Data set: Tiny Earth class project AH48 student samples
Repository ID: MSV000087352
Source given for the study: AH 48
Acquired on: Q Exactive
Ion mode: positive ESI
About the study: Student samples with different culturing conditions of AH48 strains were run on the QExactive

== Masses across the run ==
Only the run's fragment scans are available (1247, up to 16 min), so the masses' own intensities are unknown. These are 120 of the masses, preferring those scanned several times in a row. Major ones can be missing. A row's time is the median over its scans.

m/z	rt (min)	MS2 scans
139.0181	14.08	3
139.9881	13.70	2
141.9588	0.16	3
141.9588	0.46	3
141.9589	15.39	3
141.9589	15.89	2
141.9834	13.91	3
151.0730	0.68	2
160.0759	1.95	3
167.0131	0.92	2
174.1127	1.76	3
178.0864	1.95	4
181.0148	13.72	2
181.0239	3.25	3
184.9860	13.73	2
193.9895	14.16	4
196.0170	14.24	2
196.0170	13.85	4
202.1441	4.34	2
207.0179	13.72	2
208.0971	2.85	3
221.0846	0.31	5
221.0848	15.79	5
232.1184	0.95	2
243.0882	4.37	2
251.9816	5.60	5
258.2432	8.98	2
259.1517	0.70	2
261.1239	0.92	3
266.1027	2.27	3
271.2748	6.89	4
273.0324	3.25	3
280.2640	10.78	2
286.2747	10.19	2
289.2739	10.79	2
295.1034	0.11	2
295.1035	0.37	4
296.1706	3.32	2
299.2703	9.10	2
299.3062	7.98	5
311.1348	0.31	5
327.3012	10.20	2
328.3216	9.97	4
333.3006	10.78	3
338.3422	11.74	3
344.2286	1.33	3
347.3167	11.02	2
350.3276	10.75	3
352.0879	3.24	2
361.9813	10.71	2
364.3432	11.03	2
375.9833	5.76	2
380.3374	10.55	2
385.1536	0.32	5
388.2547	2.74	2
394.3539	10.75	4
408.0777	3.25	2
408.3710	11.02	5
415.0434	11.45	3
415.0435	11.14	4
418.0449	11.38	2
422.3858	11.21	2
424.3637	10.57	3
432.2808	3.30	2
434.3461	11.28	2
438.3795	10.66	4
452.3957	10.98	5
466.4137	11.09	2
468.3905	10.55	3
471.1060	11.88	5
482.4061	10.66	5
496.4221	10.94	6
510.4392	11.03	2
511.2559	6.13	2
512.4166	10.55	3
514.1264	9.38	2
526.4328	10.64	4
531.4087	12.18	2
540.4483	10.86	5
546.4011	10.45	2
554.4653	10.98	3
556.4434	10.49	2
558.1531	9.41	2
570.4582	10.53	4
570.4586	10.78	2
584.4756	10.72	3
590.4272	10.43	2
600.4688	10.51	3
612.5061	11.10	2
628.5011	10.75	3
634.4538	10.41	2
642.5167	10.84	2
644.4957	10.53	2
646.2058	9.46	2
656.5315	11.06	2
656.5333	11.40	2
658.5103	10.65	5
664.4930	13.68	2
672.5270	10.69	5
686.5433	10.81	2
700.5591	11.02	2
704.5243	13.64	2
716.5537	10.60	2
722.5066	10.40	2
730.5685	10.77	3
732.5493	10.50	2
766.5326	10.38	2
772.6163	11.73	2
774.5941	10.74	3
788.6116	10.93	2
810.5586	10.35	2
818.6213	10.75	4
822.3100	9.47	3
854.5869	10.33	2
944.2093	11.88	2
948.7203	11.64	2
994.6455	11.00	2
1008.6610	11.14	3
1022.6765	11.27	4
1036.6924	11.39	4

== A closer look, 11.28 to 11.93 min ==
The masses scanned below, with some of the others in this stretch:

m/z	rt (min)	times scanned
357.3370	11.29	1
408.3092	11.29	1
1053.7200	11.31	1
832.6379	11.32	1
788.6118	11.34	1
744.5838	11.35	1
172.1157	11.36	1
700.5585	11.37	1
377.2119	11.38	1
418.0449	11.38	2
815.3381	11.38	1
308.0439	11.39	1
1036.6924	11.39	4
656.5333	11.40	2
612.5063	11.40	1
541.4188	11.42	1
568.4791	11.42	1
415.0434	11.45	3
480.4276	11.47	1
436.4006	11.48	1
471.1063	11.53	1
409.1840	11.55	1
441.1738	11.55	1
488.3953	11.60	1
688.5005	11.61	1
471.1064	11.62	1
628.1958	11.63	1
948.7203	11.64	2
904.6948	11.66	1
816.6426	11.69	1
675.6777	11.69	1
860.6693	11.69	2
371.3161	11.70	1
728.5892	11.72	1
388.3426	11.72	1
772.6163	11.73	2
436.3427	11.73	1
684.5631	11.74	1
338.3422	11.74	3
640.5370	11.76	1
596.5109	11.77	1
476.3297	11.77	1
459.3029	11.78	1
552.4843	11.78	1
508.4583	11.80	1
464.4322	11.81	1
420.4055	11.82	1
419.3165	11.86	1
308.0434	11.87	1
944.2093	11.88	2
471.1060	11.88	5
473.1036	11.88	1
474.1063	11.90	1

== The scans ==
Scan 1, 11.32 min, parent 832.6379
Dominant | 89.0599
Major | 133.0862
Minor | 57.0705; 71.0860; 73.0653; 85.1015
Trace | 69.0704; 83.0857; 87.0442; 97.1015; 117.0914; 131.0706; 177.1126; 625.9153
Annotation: [M+NH4]+ of C42H86O14; a weak lead is CCCCCCCCCCCCCCCCOCCOCCOCCOCCOCCOCCOCCOCCOCCOCCOCCOCCOCCO or something close to it. (p = 0.56). Class: Organooxygen compounds.
Peak assignments:
177.1126 = C8H17O4+
133.0862 = C6H13O3+
117.0914 = C6H13O2+
97.1015 = C7H13+
89.0599 = C4H9O2+
87.0442 = C4H7O2+
85.1015 = C6H13+
83.0857 = C6H11+
73.0653 = C4H9O+
71.0860 = C5H11+
57.0705 = C4H9+

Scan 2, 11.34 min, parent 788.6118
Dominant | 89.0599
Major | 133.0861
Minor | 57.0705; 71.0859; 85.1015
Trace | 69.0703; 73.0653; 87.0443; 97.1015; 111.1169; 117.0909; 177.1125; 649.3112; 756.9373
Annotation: Ion C40H86NO13+, likely [M+NH4]+ of C40H82O13; structure open. (p = 0.98). Class: Organooxygen compounds.
Peak assignments:
177.1125 = C8H17O4+
133.0861 = C6H13O3+
117.0909 = C6H13O2+
111.1169 = C8H15+
97.1015 = C7H13+
89.0599 = C4H9O2+
87.0443 = C4H7O2+
85.1015 = C6H13+
73.0653 = C4H9O+
71.0859 = C5H11+
69.0703 = C5H9+
57.0705 = C4H9+

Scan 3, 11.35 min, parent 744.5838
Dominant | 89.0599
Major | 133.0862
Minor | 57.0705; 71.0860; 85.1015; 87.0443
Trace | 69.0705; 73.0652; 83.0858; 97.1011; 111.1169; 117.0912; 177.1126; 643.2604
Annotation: Ion C38H82NO12+, likely [M+NH4]+ of C38H78O12; structure open. (p = 0.97). Class: Organooxygen compounds.
Possible structures for C38H78O12 [M+NH4]+ (probability):
44% CCCCCCCCCCCCCCCCOCCOCCOCCOCCOCCOCCOCCOCCOCCOCCOCCO
56% not listed
Peak assignments:
177.1126 = C8H17O4+
133.0862 = C6H13O3+
117.0912 = C6H13O2+
97.1011 = C7H13+
89.0599 = C4H9O2+
87.0443 = C4H7O2+
85.1015 = C6H13+
83.0858 = C6H11+
73.0652 = C4H9O+
71.0860 = C5H11+
57.0705 = C4H9+

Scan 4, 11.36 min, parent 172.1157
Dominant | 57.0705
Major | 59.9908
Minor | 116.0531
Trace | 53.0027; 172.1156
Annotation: Ion C9H18NS+, likely [M+H]+ of C9H17NS; structure open. (p = 0.96).
Possible structures for C9H17NS [M+H]+ (probability):
15% 1-isothiocyanato-2,4,4-trimethylpentane, CC(CN=C=S)CC(C)(C)C
7% CC(C)CCCCCN=C=S (in silico)
5% 1-isothiocyanatooctane, CCCCCCCCN=C=S
73% not listed
Peak assignments:
172.1156 = precursor
116.0531 = C5H10NS+ (C4H8 lost)
59.9908 = CH2NS+ (C8H16 lost)
57.0705 = C4H9+ (C5H9NS lost)

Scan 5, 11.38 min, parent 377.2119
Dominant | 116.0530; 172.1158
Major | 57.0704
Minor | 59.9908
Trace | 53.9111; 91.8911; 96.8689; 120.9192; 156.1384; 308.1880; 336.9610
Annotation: Best ion formula, uncertain: C18H37N2S3+. (p = 0.67).
Peak assignments:
172.1158 = C9H18NS+
116.0530 = C5H10NS+
59.9908 = CH2NS+
57.0704 = C4H9+

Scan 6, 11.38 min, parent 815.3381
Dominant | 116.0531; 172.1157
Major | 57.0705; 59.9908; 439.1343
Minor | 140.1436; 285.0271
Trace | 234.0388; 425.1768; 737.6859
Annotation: Not annotated.

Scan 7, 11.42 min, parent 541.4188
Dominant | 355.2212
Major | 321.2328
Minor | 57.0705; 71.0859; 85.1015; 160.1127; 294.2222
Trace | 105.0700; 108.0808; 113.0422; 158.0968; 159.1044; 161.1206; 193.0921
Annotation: Unknown.

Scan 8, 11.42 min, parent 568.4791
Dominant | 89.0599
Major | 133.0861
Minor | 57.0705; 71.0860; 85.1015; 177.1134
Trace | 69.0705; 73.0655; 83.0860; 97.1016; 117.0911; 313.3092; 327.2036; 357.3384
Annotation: [M+NH4]+ of C30H62O8; a weak lead is CCCCCCCCCCCCCCCCOCCOCCOCCOCCOCCOCCOCCO or something close to it. (p = 0.66). Class: Organooxygen compounds.
Peak assignments:
97.1016 = C7H13+
85.1015 = C6H13+
83.0860 = C6H11+
73.0655 = C4H9O+
71.0860 = C5H11+
69.0705 = C5H9+
57.0705 = C4H9+

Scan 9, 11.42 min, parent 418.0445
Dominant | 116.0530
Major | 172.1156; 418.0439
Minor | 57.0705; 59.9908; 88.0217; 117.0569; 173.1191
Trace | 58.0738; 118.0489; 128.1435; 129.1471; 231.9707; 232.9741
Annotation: No annotation.

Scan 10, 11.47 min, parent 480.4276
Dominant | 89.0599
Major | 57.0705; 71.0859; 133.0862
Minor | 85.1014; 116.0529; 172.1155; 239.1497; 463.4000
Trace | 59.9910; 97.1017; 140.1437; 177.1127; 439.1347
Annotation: Ion C26H58NO6+, likely [M+NH4]+ of C26H54O6; structure open. (p = 0.96). Class: Organooxygen compounds.
Possible structures for C26H54O6 [M+NH4]+ (probability):
48% 2-[2-[2-[2-(2-hexadecoxyethoxy)ethoxy]ethoxy]ethoxy]ethanol, CCCCCCCCCCCCCCCCOCCOCCOCCOCCOCCO
52% not listed
Peak assignments:
463.4000 = C26H55O6+ (NH3 lost)
239.1497 = C10H23O6+
97.1017 = C7H13+
85.1014 = C6H13+
71.0859 = C5H11+
57.0705 = C4H9+

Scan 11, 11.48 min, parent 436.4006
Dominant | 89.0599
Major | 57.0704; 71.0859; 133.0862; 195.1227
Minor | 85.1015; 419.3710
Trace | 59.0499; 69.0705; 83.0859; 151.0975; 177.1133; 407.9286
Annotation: Likely 2-[2-[2-(2-hexadecoxyethoxy)ethoxy]ethoxy]ethanol, CCCCCCCCCCCCCCCCOCCOCCOCCOCCO or a close isomer (C24H50O5, [M+NH4]+). (p = 0.70). Class: Organooxygen compounds.
Peak assignments:
195.1227 = C8H19O5+
151.0975 = C6H15O4+
85.1015 = C6H13+
83.0859 = C6H11+
71.0859 = C5H11+
69.0705 = C5H9+
59.0499 = C3H7O+
57.0704 = C4H9+

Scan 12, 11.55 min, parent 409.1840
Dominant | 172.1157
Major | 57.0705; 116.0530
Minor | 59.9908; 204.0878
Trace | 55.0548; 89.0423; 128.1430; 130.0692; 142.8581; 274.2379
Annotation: No confident match or formula.

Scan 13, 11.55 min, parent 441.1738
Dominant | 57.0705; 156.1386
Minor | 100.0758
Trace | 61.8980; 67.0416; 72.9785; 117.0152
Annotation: Ranked ion formulas (unconfirmed): C28H26ClN2O+ 0.26.

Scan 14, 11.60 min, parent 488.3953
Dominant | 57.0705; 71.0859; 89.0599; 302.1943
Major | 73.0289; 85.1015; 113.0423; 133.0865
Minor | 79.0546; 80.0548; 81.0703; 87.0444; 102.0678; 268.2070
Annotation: Best ion formula, uncertain: C27H54NO6+. (p = 0.55).
Peak assignments:
268.2070 = C19H26N+
87.0444 = C4H7O2+
85.1015 = C6H13+
81.0703 = C6H9+
79.0546 = C6H7+
73.0289 = C3H5O2+
71.0859 = C5H11+
57.0705 = C4H9+

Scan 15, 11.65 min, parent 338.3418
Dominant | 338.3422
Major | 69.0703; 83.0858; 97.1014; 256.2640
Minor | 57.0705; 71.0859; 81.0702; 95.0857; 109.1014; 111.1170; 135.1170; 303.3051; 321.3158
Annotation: The ion is C22H44NO+. May be an in-source fragment. (p = 1.00).
Peak assignments:
338.3422 = precursor
321.3158 = C22H41O+ (NH3 lost)
303.3051 = C22H39+ (H2O + NH3 lost)
256.2640 = C16H34NO+ (C6H10 lost)
135.1170 = C10H15+
111.1170 = C8H15+
109.1014 = C8H13+
97.1014 = C7H13+
95.0857 = C7H11+
83.0858 = C6H11+
81.0702 = C6H9+
71.0859 = C5H11+
69.0703 = C5H9+
57.0705 = C4H9+

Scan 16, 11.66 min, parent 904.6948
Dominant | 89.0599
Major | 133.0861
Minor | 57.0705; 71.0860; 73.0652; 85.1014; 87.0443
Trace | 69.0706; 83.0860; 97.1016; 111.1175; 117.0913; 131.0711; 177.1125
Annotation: Ion C46H98NO15+, likely [M+NH4]+ of C46H94O15; structure open. (p = 0.94). Class: Organooxygen compounds.
Possible structures for C46H94O15 [M+NH4]+ (probability):
49% CCCCCCCCCCCCCCCCCCOCCOCCOCCOCCOCCOCCOCCOCCOCCOCCOCCOCCOCCOCCO
51% not listed
Peak assignments:
177.1125 = C8H17O4+
133.0861 = C6H13O3+
131.0711 = C6H11O3+
117.0913 = C6H13O2+
111.1175 = C8H15+
97.1016 = C7H13+
89.0599 = C4H9O2+
87.0443 = C4H7O2+
85.1014 = C6H13+
83.0860 = C6H11+
73.0652 = C4H9O+
71.0860 = C5H11+
57.0705 = C4H9+

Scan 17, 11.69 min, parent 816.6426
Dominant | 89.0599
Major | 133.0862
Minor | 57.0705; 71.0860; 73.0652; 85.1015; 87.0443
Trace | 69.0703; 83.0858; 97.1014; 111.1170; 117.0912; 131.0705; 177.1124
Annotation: Ion C42H90NO13+, likely [M+NH4]+ of C42H86O13; structure open. (p = 0.98). Class: Organooxygen compounds.
Possible structures for C42H86O13 [M+NH4]+ (probability):
49% CCCCCCCCCCCCCCCCCCOCCOCCOCCOCCOCCOCCOCCOCCOCCOCCOCCOCCO
51% not listed
Peak assignments:
177.1124 = C8H17O4+
133.0862 = C6H13O3+
117.0912 = C6H13O2+
97.1014 = C7H13+
89.0599 = C4H9O2+
87.0443 = C4H7O2+
85.1015 = C6H13+
83.0858 = C6H11+
73.0652 = C4H9O+
71.0860 = C5H11+
69.0703 = C5H9+
57.0705 = C4H9+

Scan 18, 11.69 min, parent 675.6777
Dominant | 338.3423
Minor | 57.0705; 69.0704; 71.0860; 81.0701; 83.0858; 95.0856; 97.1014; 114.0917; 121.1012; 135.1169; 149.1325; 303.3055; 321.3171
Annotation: The ion is C44H87N2O2+. (p = 0.99). Class: Fatty Acyls.
Peak assignments:
338.3423 = C22H44NO+
321.3171 = C22H41O+
303.3055 = C22H39+
149.1325 = C11H17+
135.1169 = C10H15+
121.1012 = C9H13+
114.0917 = C6H12NO+
97.1014 = C7H13+
95.0856 = C7H11+
83.0858 = C6H11+
81.0701 = C6H9+
71.0860 = C5H11+
69.0704 = C5H9+
57.0705 = C4H9+

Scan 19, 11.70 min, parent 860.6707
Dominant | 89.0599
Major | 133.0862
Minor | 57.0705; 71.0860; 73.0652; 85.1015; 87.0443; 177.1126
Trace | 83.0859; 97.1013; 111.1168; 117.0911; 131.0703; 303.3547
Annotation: Ion C44H94NO14+, likely [M+NH4]+ of C44H90O14; structure open. (p = 0.84).
Possible structures for C44H90O14 [M+NH4]+ (probability):
51% CCCCCCCCCCCCCCCCCCOCCOCCOCCOCCOCCOCCOCCOCCOCCOCCOCCOCCOCCO
49% not listed
Peak assignments:
177.1126 = C8H17O4+
133.0862 = C6H13O3+
117.0911 = C6H13O2+
111.1168 = C8H15+
97.1013 = C7H13+
89.0599 = C4H9O2+
87.0443 = C4H7O2+
85.1015 = C6H13+
83.0859 = C6H11+
73.0652 = C4H9O+
71.0860 = C5H11+
57.0705 = C4H9+

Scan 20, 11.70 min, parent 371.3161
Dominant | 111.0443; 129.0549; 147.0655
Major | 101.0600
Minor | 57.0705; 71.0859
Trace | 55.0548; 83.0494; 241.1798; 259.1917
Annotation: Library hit: Di(2-ethylhexyl) adipate; C22H42O4; [M+H]+; CCC(CCCC)COC(=O)CCCCC(=O)OCC(CC)CCCC. Class: Fatty Acyls.
Peak assignments:
259.1917 = C14H27O4+ (piece *OC(=O)CCCCC(=O)OCC(CC)CCCC)
241.1798 = C14H25O3+ (piece *C(=O)CCCCC(=O)OCC(CC)CCCC)
147.0655 = C6H11O4+
129.0549 = C6H9O3+
111.0443 = C6H7O2+
101.0600 = C5H9O2+
83.0494 = C5H7O+
71.0859 = C5H11+
57.0705 = C4H9+ (piece *CCCC)
55.0548 = C4H7+

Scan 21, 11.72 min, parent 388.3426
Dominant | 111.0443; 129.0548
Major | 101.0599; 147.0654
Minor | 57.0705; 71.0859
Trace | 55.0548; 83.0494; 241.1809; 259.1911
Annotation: Elutes with scan 20, and the two masses fit one molecule, C22H42O4, as [M+H]+ there and [M+NH4]+ here. So this ion is probably C22H46NO4+.
Peak assignments:
259.1911 = C14H27O4+ (C8H19N lost)
147.0654 = C6H11O4+
129.0548 = C6H9O3+
111.0443 = C6H7O2+
101.0599 = C5H9O2+
83.0494 = C5H7O+
71.0859 = C5H11+
57.0705 = C4H9+

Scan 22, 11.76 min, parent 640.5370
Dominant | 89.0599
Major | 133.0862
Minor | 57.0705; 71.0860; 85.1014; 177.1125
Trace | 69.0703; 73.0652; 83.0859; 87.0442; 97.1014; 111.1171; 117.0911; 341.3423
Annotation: [M+NH4]+ of C34H70O9; a weak lead is CCCCCCCCCCCCCCCCCCOCCOCCOCCOCCOCCOCCOCCOCCO or something close to it. (p = 0.62). Class: Organooxygen compounds.
Peak assignments:
117.0911 = C6H13O2+
97.1014 = C7H13+
87.0442 = C4H7O2+
85.1014 = C6H13+
83.0859 = C6H11+
73.0652 = C4H9O+
71.0860 = C5H11+
69.0703 = C5H9+
57.0705 = C4H9+

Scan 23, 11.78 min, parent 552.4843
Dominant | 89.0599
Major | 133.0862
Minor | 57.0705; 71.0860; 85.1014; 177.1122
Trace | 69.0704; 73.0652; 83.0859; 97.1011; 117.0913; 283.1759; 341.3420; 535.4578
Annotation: [M+NH4]+ of C30H62O7; a weak lead is CCCCCCCCCCCCCCCCCCOCCOCCOCCOCCOCCOCCO or something close to it. (p = 0.67). Class: Organooxygen compounds.
Peak assignments:
283.1759 = C12H27O7+
97.1011 = C7H13+
85.1014 = C6H13+
83.0859 = C6H11+
73.0652 = C4H9O+
71.0860 = C5H11+
57.0705 = C4H9+

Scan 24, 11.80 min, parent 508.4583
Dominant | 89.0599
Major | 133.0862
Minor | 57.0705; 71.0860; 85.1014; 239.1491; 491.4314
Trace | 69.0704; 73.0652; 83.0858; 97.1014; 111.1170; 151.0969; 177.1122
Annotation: Ion C28H62NO6+, likely [M+NH4]+ of C28H58O6; structure open. (p = 0.93). Class: Organooxygen compounds.
Possible structures for C28H58O6 [M+NH4]+ (probability):
49% 2-[2-[2-[2-(2-octadecoxyethoxy)ethoxy]ethoxy]ethoxy]ethanol, CCCCCCCCCCCCCCCCCCOCCOCCOCCOCCOCCO
51% not listed
Peak assignments:
491.4314 = C28H59O6+ (NH3 lost)
239.1491 = C10H23O6+
111.1170 = C8H15+
97.1014 = C7H13+
85.1014 = C6H13+
83.0858 = C6H11+
73.0652 = C4H9O+
71.0860 = C5H11+
57.0705 = C4H9+

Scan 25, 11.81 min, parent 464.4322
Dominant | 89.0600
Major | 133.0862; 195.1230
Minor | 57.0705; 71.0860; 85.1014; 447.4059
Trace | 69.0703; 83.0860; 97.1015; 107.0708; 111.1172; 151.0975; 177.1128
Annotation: [M+NH4]+ of C26H54O5; a weak lead is 2-[2-[2-(2-octadecoxyethoxy)ethoxy]ethoxy]ethanol, CCCCCCCCCCCCCCCCCCOCCOCCOCCOCCO or something close to it. (p = 0.68). Class: Organooxygen compounds.
Peak assignments:
447.4059 = C26H55O5+ (NH3 lost)
195.1230 = C8H19O5+
151.0975 = C6H15O4+
107.0708 = C4H11O3+
85.1014 = C6H13+
83.0860 = C6H11+
71.0860 = C5H11+
57.0705 = C4H9+

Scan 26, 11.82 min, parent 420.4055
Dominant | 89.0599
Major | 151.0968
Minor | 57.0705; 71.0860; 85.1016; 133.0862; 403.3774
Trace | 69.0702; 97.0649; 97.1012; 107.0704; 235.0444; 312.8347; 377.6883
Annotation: Ion C24H54NO4+, likely [M+NH4]+ of C24H50O4; structure open. (p = 0.99). Class: Organooxygen compounds.
Possible structures for C24H50O4 [M+NH4]+ (probability):
46% 2-[2-(2-octadecoxyethoxy)ethoxy]ethanol, CCCCCCCCCCCCCCCCCCOCCOCCOCCO
6% CC(C)CCCCCCCCCCCCCCCOCCOCCOCCO (in silico)
48% not listed
Peak assignments:
151.0968 = C6H15O4+
107.0704 = C4H11O3+
97.1012 = C7H13+
85.1016 = C6H13+
71.0860 = C5H11+
57.0705 = C4H9+

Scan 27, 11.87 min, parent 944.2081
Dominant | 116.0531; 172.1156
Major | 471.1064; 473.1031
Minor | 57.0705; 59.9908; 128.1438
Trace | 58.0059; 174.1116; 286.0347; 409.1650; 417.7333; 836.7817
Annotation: Unknown.

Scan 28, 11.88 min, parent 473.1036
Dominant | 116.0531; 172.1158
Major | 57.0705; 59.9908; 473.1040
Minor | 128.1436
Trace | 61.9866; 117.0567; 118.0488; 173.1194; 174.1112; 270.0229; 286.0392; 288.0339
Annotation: Not annotated.

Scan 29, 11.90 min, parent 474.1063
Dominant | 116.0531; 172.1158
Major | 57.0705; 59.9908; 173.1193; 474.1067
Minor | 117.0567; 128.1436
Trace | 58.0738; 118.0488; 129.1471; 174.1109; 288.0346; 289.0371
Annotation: No confident match or formula.

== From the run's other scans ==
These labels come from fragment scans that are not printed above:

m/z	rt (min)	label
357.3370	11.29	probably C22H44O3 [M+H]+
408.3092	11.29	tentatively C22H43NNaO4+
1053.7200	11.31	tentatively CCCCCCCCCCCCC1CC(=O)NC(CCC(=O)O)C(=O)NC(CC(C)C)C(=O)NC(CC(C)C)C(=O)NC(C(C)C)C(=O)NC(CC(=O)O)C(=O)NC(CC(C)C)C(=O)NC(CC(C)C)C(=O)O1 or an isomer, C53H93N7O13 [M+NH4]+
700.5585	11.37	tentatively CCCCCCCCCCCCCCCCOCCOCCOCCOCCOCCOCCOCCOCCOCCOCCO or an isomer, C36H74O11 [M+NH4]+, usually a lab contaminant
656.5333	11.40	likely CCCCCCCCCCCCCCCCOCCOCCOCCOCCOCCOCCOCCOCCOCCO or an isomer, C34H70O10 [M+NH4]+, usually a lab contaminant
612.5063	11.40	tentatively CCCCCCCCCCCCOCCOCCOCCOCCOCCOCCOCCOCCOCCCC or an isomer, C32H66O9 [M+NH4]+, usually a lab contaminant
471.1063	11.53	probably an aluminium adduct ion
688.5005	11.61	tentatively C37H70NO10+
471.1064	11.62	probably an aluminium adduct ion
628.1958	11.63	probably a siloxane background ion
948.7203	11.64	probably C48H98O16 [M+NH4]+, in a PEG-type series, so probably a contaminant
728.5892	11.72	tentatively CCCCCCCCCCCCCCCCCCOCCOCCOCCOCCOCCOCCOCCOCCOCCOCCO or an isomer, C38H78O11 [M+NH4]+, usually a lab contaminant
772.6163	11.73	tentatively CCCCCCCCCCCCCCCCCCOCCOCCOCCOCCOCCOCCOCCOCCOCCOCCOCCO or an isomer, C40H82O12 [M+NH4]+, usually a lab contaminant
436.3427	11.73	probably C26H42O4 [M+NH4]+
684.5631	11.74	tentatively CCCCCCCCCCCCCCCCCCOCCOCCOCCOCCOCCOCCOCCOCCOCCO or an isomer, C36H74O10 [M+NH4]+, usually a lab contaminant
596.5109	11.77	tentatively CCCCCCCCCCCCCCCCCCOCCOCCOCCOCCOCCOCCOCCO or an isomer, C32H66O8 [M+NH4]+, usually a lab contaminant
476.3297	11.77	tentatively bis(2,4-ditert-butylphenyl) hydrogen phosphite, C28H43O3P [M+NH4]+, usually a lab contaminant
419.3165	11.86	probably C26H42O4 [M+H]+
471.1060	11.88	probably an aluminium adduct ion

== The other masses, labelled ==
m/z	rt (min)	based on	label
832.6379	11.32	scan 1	tentatively CCCCCCCCCCCCCCCCOCCOCCOCCOCCOCCOCCOCCOCCOCCOCCOCCOCCOCCO or an isomer, C42H86O14 [M+NH4]+, usually a lab contaminant
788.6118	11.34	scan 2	probably C40H82O13 [M+NH4]+, in a PEG-type series, so probably a contaminant
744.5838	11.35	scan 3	probably C38H78O12 [M+NH4]+, in a PEG-type series, so probably a contaminant
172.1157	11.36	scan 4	probably C9H17NS [M+H]+
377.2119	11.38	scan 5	tentatively C18H37N2S3+
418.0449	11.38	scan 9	no label
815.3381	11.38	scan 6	no label
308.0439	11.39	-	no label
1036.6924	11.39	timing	probably [M+H]+ of the molecule that gives 1053.7200 (C53H93N7O13)
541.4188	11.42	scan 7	no label
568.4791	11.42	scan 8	tentatively CCCCCCCCCCCCCCCCOCCOCCOCCOCCOCCOCCOCCO or an isomer, C30H62O8 [M+NH4]+, usually a lab contaminant
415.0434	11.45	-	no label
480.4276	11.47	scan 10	probably C26H54O6 [M+NH4]+
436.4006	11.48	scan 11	likely 2-[2-[2-(2-hexadecoxyethoxy)ethoxy]ethoxy]ethanol or an isomer, C24H50O5 [M+NH4]+, usually a lab contaminant
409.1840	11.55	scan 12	no label
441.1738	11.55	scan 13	no label
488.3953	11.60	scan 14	tentatively C27H54NO6+
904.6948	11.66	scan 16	probably C46H94O15 [M+NH4]+, in a PEG-type series, so probably a contaminant
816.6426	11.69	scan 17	probably C42H86O13 [M+NH4]+, in a PEG-type series, so probably a contaminant
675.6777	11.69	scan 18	C44H87N2O2+
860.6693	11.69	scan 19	probably C44H90O14 [M+NH4]+, in a PEG-type series, so probably a contaminant
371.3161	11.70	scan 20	putatively Di(2-ethylhexyl) adipate, C22H42O4 [M+H]+, usually a lab contaminant
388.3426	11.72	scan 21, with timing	probably [M+NH4]+ of the molecule that gives 371.3161 (putatively Di(2-ethylhexyl) adipate), usually a lab contaminant
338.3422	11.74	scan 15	C22H44NO+
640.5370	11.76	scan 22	tentatively CCCCCCCCCCCCCCCCCCOCCOCCOCCOCCOCCOCCOCCOCCO or an isomer, C34H70O9 [M+NH4]+, usually a lab contaminant
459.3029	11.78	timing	probably [M+H]+ of the molecule that gives 476.3297 (C28H43O3P), usually a lab contaminant
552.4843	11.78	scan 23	tentatively CCCCCCCCCCCCCCCCCCOCCOCCOCCOCCOCCOCCO or an isomer, C30H62O7 [M+NH4]+, usually a lab contaminant
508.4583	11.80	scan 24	probably C28H58O6 [M+NH4]+, in a PEG-type series, so probably a contaminant
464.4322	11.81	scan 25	tentatively 2-[2-[2-(2-octadecoxyethoxy)ethoxy]ethoxy]ethanol or an isomer, C26H54O5 [M+NH4]+, usually a lab contaminant
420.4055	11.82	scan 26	probably C24H50O4 [M+NH4]+, in a PEG-type series, so probably a contaminant
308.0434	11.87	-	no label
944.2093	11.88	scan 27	no label
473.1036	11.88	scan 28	no label
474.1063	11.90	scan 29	no label

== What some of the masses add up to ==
- At 11.31 min, 2 masses probably come from one molecule, tentatively CCCCCCCCCCCCC1CC(=O)NC(CCC(=O)O)C(=O)NC(CC(C)C)C(=O)NC(CC(C)C)C(=O)NC(C(C)C)C(=O)NC(CC(=O)O)C(=O)NC(CC(C)C)C(=O)NC(CC(C)C)C(=O)O1 or an isomer (C53H93N7O13): 1053.7200 [M+NH4]+ and 1036.6924 [M+H]+.
- At 11.70 min, 2 masses probably come from one molecule, putatively Di(2-ethylhexyl) adipate (C22H42O4), usually a lab contaminant: 371.3161 [M+H]+ and 388.3426 [M+NH4]+.
- At 11.77 min, 2 masses probably come from one molecule, tentatively bis(2,4-ditert-butylphenyl) hydrogen phosphite (C28H43O3P), usually a lab contaminant: 476.3297 [M+NH4]+ and 459.3029 [M+H]+.